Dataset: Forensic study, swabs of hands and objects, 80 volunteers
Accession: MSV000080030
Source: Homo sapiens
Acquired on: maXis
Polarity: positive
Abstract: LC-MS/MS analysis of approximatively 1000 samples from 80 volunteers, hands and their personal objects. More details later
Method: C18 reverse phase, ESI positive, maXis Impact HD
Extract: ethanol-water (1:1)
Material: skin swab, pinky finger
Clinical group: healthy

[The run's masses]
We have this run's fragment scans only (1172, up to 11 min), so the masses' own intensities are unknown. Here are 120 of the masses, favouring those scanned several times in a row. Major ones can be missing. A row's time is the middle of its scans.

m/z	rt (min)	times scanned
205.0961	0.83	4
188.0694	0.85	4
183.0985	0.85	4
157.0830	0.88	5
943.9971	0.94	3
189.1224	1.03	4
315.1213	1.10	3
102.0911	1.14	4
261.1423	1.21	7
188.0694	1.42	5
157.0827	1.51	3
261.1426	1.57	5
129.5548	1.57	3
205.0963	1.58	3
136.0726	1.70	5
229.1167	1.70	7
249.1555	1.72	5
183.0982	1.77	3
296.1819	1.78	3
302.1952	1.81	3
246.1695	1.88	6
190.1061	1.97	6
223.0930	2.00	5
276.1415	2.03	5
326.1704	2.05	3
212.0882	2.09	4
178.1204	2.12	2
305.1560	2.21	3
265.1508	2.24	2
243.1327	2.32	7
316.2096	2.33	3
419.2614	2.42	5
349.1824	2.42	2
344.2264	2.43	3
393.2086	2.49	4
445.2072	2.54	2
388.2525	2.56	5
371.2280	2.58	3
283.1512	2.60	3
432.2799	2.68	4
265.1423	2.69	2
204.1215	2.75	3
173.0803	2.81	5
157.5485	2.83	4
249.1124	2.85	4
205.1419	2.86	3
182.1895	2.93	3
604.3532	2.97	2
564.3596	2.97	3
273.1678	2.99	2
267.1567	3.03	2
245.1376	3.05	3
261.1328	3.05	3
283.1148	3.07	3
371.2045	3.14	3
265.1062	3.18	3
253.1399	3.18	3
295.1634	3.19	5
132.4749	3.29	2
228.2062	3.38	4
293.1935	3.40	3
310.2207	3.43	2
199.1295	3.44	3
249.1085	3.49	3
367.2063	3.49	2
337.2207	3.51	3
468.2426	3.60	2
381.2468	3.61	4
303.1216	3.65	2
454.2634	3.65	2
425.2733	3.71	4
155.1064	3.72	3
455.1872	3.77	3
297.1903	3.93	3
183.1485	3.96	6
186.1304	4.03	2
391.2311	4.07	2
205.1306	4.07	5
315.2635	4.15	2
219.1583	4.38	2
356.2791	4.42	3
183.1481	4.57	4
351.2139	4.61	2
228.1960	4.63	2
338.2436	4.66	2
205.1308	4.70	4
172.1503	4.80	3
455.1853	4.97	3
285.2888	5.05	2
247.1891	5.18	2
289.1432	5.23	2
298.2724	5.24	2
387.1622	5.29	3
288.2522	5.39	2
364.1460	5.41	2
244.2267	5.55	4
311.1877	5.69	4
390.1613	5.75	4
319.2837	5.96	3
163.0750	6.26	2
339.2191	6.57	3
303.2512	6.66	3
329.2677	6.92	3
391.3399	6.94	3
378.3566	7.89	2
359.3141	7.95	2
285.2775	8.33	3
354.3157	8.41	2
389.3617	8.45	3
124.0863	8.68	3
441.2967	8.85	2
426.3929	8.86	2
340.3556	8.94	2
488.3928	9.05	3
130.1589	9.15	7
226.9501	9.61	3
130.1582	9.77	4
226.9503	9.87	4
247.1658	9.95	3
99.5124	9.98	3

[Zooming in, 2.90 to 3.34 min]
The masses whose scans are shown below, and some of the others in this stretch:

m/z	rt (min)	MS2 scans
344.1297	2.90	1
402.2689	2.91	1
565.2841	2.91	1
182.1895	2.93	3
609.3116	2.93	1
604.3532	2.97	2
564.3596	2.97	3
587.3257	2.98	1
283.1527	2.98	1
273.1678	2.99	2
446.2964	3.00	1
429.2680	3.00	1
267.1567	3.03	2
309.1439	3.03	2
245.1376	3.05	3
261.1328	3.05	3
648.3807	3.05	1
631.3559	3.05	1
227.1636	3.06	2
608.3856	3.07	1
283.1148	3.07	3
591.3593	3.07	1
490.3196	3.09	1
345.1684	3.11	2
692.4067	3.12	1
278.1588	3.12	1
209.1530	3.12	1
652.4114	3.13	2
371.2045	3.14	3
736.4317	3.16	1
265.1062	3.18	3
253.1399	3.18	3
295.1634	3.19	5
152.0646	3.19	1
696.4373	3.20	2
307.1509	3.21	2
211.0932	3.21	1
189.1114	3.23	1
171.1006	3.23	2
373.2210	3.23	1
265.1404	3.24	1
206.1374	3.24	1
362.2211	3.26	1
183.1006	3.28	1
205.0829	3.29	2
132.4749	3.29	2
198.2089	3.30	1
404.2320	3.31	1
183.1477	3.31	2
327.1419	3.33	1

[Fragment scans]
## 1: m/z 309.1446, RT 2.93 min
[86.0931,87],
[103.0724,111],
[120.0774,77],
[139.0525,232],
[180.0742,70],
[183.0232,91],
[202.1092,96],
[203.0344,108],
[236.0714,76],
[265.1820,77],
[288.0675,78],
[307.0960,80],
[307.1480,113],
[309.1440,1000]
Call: Best ion formula, uncertain: C15H21N2O5+. This spectrum alone may not be enough to confirm it.

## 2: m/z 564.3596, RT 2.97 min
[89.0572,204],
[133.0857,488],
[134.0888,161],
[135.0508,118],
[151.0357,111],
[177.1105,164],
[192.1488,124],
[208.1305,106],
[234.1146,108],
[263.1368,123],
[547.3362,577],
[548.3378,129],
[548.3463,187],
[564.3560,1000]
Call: Best ion formula, uncertain: C24H54NO13+. A better scan would help confirm this.

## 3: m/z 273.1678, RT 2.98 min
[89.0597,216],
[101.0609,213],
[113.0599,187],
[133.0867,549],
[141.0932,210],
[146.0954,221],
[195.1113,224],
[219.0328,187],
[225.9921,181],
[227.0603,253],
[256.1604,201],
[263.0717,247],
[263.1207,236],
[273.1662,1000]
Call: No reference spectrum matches. No confident formula. By mass alone: 146.0954 C10H12N+, 89.0597 C4H9O2+. Possible markers: 89.0597 (polyethylene glycol unit).

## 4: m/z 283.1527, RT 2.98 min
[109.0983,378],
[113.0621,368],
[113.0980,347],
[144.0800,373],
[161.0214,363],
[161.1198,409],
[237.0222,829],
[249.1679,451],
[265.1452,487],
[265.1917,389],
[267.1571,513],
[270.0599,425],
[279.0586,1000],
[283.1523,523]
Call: Best ion formula, uncertain: C15H23O5+. Some main peaks are unassigned, so the spectrum may be mixed.

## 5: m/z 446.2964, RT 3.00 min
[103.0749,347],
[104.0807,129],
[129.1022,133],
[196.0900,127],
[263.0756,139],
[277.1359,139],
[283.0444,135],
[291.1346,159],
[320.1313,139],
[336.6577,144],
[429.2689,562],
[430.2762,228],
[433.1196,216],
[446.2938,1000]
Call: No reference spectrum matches. No confident formula. Losses from the precursor: NH3 to 429.2689.

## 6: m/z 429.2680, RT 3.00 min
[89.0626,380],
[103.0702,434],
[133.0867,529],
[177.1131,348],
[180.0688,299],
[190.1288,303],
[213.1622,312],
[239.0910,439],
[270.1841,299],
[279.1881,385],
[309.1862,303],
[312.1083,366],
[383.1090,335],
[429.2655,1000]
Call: Best ion formula, uncertain: C19H41O10+. This spectrum alone may not be enough to confirm it. Some main peaks are unassigned, so the spectrum may be mixed.

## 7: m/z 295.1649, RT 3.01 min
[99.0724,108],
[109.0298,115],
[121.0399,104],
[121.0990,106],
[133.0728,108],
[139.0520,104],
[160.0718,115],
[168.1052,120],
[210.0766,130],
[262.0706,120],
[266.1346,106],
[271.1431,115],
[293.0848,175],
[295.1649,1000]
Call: Best ion formula, uncertain: C15H23N2O4+. This spectrum alone may not be enough to confirm it.

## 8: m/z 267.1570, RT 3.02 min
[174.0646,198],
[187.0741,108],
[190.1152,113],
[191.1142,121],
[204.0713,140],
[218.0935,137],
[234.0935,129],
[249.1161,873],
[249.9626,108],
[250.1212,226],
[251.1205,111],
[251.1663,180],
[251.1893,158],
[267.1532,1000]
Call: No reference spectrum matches. No confident formula.

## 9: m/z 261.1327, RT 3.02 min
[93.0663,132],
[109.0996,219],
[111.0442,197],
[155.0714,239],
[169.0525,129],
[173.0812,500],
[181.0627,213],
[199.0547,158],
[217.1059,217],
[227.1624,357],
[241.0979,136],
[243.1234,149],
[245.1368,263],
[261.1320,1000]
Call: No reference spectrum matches. No confident formula. Losses from the precursor: H2O to 243.1234. By mass alone: 111.0442 C6H7O2+.

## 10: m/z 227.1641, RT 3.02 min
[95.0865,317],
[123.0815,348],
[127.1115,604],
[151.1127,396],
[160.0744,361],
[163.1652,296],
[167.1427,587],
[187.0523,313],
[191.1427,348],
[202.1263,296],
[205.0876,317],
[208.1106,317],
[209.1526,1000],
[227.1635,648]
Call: Ion formula C13H23O3+; adduct and structure open.

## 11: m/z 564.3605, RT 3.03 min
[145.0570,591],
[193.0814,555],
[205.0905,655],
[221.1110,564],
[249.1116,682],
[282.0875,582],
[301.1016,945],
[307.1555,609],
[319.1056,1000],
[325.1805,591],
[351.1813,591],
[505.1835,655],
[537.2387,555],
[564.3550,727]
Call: Best ion formula, uncertain: C24H54NO13+. A better scan would help confirm this.

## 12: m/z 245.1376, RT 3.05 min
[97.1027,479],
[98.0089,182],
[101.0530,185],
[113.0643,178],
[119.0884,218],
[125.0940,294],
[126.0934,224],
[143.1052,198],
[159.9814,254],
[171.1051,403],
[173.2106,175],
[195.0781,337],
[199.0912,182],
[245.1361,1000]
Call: Best ion formula, uncertain: C12H21O5+. Some main peaks are unassigned, so the spectrum may be mixed.

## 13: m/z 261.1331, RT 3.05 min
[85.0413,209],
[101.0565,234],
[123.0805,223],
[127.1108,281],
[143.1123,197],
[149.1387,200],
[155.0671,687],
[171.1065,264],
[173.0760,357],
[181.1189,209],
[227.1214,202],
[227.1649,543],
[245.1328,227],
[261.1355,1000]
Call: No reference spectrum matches. No confident formula. By mass alone: 149.1387 C5H17N4O+, 123.0805 C8H11O+.

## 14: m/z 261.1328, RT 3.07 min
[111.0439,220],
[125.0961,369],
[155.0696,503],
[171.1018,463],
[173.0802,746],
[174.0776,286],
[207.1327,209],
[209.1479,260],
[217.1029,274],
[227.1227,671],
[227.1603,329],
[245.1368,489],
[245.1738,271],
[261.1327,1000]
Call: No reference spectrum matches. No confident formula. By mass alone: 171.1018 C9H15O3+.

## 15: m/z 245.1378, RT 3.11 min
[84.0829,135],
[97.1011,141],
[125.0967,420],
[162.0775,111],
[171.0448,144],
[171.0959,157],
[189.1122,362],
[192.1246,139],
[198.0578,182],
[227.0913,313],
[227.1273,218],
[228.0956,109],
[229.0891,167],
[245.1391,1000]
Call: Best ion formula, uncertain: C12H21O5+. A better scan would help confirm this.

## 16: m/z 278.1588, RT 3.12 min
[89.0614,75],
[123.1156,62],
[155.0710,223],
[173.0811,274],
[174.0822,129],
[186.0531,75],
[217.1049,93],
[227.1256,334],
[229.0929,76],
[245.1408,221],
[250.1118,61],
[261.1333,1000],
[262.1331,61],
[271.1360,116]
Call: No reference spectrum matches. Tentative formulas, best first: C12H24NO6+ 0.78. Assuming C12H24NO6+: fragment formulas: 261.1333 C12H21O6+, 217.1049 C10H17O5+, 173.0811 C8H13O4+, 123.1156 C9H15+. Losses from the precursor: NH3 to 261.1333.

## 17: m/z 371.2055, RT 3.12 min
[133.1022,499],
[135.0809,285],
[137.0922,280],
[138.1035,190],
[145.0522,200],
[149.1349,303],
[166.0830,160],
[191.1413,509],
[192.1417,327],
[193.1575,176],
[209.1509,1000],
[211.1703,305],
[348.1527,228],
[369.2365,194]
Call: Ion formula C19H31O7+; adduct and structure open. Some main peaks are unassigned, so the spectrum may be mixed.

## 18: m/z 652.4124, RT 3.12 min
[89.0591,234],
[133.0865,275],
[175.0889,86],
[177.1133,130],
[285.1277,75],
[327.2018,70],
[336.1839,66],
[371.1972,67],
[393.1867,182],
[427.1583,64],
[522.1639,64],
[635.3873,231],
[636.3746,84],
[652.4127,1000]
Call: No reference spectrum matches. No confident formula. Losses from the precursor: NH3 to 635.3873. By mass alone: 89.0591 C4H9O2+. Possible markers: 89.0591 (polyethylene glycol unit).

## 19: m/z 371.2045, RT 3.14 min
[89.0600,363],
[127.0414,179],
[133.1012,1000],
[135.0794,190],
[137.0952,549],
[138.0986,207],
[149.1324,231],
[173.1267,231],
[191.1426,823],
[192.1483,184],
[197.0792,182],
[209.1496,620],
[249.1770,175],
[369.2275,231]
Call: Ion formula C19H31O7+; adduct and structure open. Some main peaks are unassigned, so the spectrum may be mixed.

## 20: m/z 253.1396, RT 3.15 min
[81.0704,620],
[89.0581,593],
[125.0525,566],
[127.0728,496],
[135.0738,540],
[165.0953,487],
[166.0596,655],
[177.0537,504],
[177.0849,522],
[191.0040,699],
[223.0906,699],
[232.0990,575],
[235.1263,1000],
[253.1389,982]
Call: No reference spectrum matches. No confident formula. By mass alone: 81.0704 C6H9+.

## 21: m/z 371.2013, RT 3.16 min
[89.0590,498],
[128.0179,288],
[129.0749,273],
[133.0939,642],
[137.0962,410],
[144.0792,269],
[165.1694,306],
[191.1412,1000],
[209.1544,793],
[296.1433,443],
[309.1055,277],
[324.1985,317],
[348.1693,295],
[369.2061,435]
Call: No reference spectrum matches. No confident formula. By mass alone: 137.0962 C9H13O+, 89.0590 C4H9O2+. Possible markers: 89.0590 (polyethylene glycol unit).

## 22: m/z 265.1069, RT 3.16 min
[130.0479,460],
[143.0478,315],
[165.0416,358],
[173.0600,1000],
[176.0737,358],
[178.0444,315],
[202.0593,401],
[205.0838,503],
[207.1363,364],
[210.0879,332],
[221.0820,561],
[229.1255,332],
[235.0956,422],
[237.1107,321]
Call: Best ion formula, uncertain: C14H17O5+. Some main peaks are unassigned, so the spectrum may be mixed.

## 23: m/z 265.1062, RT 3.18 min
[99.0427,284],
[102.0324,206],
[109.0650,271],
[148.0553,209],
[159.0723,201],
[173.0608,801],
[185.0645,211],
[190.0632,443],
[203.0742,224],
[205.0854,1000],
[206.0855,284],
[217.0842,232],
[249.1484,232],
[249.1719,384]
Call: Best ion formula, uncertain: C14H17O5+.

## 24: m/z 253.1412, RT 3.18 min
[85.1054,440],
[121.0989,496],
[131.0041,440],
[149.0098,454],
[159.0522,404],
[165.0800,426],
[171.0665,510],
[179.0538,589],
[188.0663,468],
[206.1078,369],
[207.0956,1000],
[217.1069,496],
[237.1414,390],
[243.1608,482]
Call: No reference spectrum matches. No confident formula. Losses from the precursor: C5H8O4 to 121.0989.

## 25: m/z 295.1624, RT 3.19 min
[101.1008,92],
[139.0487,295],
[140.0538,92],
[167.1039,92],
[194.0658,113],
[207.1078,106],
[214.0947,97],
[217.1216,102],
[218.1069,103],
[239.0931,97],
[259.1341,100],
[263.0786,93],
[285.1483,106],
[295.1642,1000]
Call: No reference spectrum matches. No confident formula.

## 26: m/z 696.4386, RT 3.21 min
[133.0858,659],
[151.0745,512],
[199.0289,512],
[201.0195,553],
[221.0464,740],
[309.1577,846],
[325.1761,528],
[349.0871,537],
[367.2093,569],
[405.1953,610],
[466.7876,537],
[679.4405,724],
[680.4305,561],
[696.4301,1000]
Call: Best ion formula, uncertain: C30H66NO16+. A better scan would help confirm this.

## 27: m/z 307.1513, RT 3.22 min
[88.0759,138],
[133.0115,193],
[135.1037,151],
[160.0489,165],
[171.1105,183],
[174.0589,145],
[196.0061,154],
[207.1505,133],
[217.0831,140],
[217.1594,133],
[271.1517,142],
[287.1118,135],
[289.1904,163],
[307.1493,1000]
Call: Best ion formula, uncertain: C15H24NaO5+. Another ion of the same compound would help confirm this. Some main peaks are unassigned, so the spectrum may be mixed.

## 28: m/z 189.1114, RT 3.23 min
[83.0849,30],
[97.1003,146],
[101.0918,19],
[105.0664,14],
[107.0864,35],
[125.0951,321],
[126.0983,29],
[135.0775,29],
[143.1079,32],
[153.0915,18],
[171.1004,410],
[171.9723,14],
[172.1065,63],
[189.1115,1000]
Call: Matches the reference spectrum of Azelaic acid. Formula C9H16O4, ion [M+H]+, structure O=C(O)CCCCCCCC(=O)O. Lipid shorthand: FA 9:1;O2. (Fatty Acyls).
Assigned peaks:
- 83.0849 C6H11+
- 97.1003 C7H13+
- 125.0951 C8H13O+
- 153.0915 C9H13O2+
- 171.1004 C9H15O3+
- 189.1115 C9H17O4+ precursor

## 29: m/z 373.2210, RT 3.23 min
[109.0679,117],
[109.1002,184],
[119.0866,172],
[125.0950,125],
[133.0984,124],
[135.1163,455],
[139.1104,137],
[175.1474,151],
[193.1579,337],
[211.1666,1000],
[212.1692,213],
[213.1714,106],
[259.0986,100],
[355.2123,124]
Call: Ion C19H33O7+, likely [M+H]+ of C19H32O7; structure open.

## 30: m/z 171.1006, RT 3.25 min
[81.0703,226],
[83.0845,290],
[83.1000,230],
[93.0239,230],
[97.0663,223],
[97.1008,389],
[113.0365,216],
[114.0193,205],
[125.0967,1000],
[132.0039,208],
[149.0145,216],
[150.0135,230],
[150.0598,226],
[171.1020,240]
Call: Ion formula C9H15O3+; adduct and structure open. Some main peaks are unassigned, so the spectrum may be mixed.

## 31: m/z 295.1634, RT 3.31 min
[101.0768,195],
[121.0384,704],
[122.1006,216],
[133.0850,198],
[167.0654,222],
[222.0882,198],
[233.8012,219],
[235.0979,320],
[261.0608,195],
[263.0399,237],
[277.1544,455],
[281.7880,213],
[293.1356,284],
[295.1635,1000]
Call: Best ion formula, uncertain: C15H23N2O4+. A better scan would help confirm this. Some main peaks are unassigned, so the spectrum may be mixed.

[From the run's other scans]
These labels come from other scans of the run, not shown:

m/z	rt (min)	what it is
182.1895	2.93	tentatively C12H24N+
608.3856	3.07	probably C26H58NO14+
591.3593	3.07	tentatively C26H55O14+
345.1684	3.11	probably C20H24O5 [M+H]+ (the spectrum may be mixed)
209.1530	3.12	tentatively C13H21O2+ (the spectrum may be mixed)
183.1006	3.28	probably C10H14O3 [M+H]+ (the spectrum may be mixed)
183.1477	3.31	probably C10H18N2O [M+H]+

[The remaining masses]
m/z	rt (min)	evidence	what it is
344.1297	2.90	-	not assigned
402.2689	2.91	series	probably an ethoxylated polymer, one of a series with steps of C2H4O
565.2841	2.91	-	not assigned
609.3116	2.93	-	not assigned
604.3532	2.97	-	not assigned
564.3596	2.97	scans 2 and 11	tentatively C24H54NO13+
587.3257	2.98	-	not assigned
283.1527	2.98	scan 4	tentatively C15H23O5+ (the spectrum may be mixed)
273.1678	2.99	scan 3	not assigned
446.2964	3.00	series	probably an ethoxylated polymer, one of a series with steps of C2H4O
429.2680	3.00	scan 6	tentatively C19H41O10+ (the spectrum may be mixed)
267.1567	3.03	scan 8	not assigned
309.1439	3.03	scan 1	tentatively C15H21N2O5+
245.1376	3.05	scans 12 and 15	tentatively C12H21O5+ (the spectrum may be mixed)
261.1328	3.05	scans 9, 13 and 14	not assigned
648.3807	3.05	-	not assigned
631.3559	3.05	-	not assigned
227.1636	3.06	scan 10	probably C13H23O3+
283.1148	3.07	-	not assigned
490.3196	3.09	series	probably an ethoxylated polymer, one of a series with steps of C2H4O
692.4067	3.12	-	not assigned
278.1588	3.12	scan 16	not assigned
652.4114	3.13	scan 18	not assigned
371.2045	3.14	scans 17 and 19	probably C19H31O7+ (the spectrum may be mixed)
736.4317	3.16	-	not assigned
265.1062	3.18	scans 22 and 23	tentatively C14H17O5+ (the spectrum may be mixed)
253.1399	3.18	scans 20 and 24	not assigned
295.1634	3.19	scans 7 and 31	tentatively C15H23N2O4+
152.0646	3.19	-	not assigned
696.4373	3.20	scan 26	tentatively C30H66NO16+
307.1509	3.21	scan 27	tentatively C15H24NaO5+ (the spectrum may be mixed)
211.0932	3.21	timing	probably [M+Na]+ of the molecule that gives 189.1114 (putatively Azelaic acid)
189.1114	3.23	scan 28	putatively Azelaic acid, C9H16O4 [M+H]+
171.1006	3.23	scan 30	probably C9H15O3+ (the spectrum may be mixed)
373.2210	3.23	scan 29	probably C19H32O7 [M+H]+
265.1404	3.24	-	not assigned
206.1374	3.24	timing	probably [M+NH4]+ of the molecule that gives 189.1114 (putatively Azelaic acid)
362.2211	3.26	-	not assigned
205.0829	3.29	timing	probably [M+Na]+ of the molecule that gives 183.1006 (C10H14O3)
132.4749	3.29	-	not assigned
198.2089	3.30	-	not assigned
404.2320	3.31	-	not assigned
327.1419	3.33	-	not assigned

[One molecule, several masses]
- At 3.23 min, 3 masses probably come from one molecule, putatively Azelaic acid (C9H16O4): 189.1114 [M+H]+, 211.0932 [M+Na]+ and 206.1374 [M+NH4]+.
- At 3.28 min, 2 masses probably come from one molecule, C10H14O3: 183.1006 [M+H]+ and 205.0829 [M+Na]+.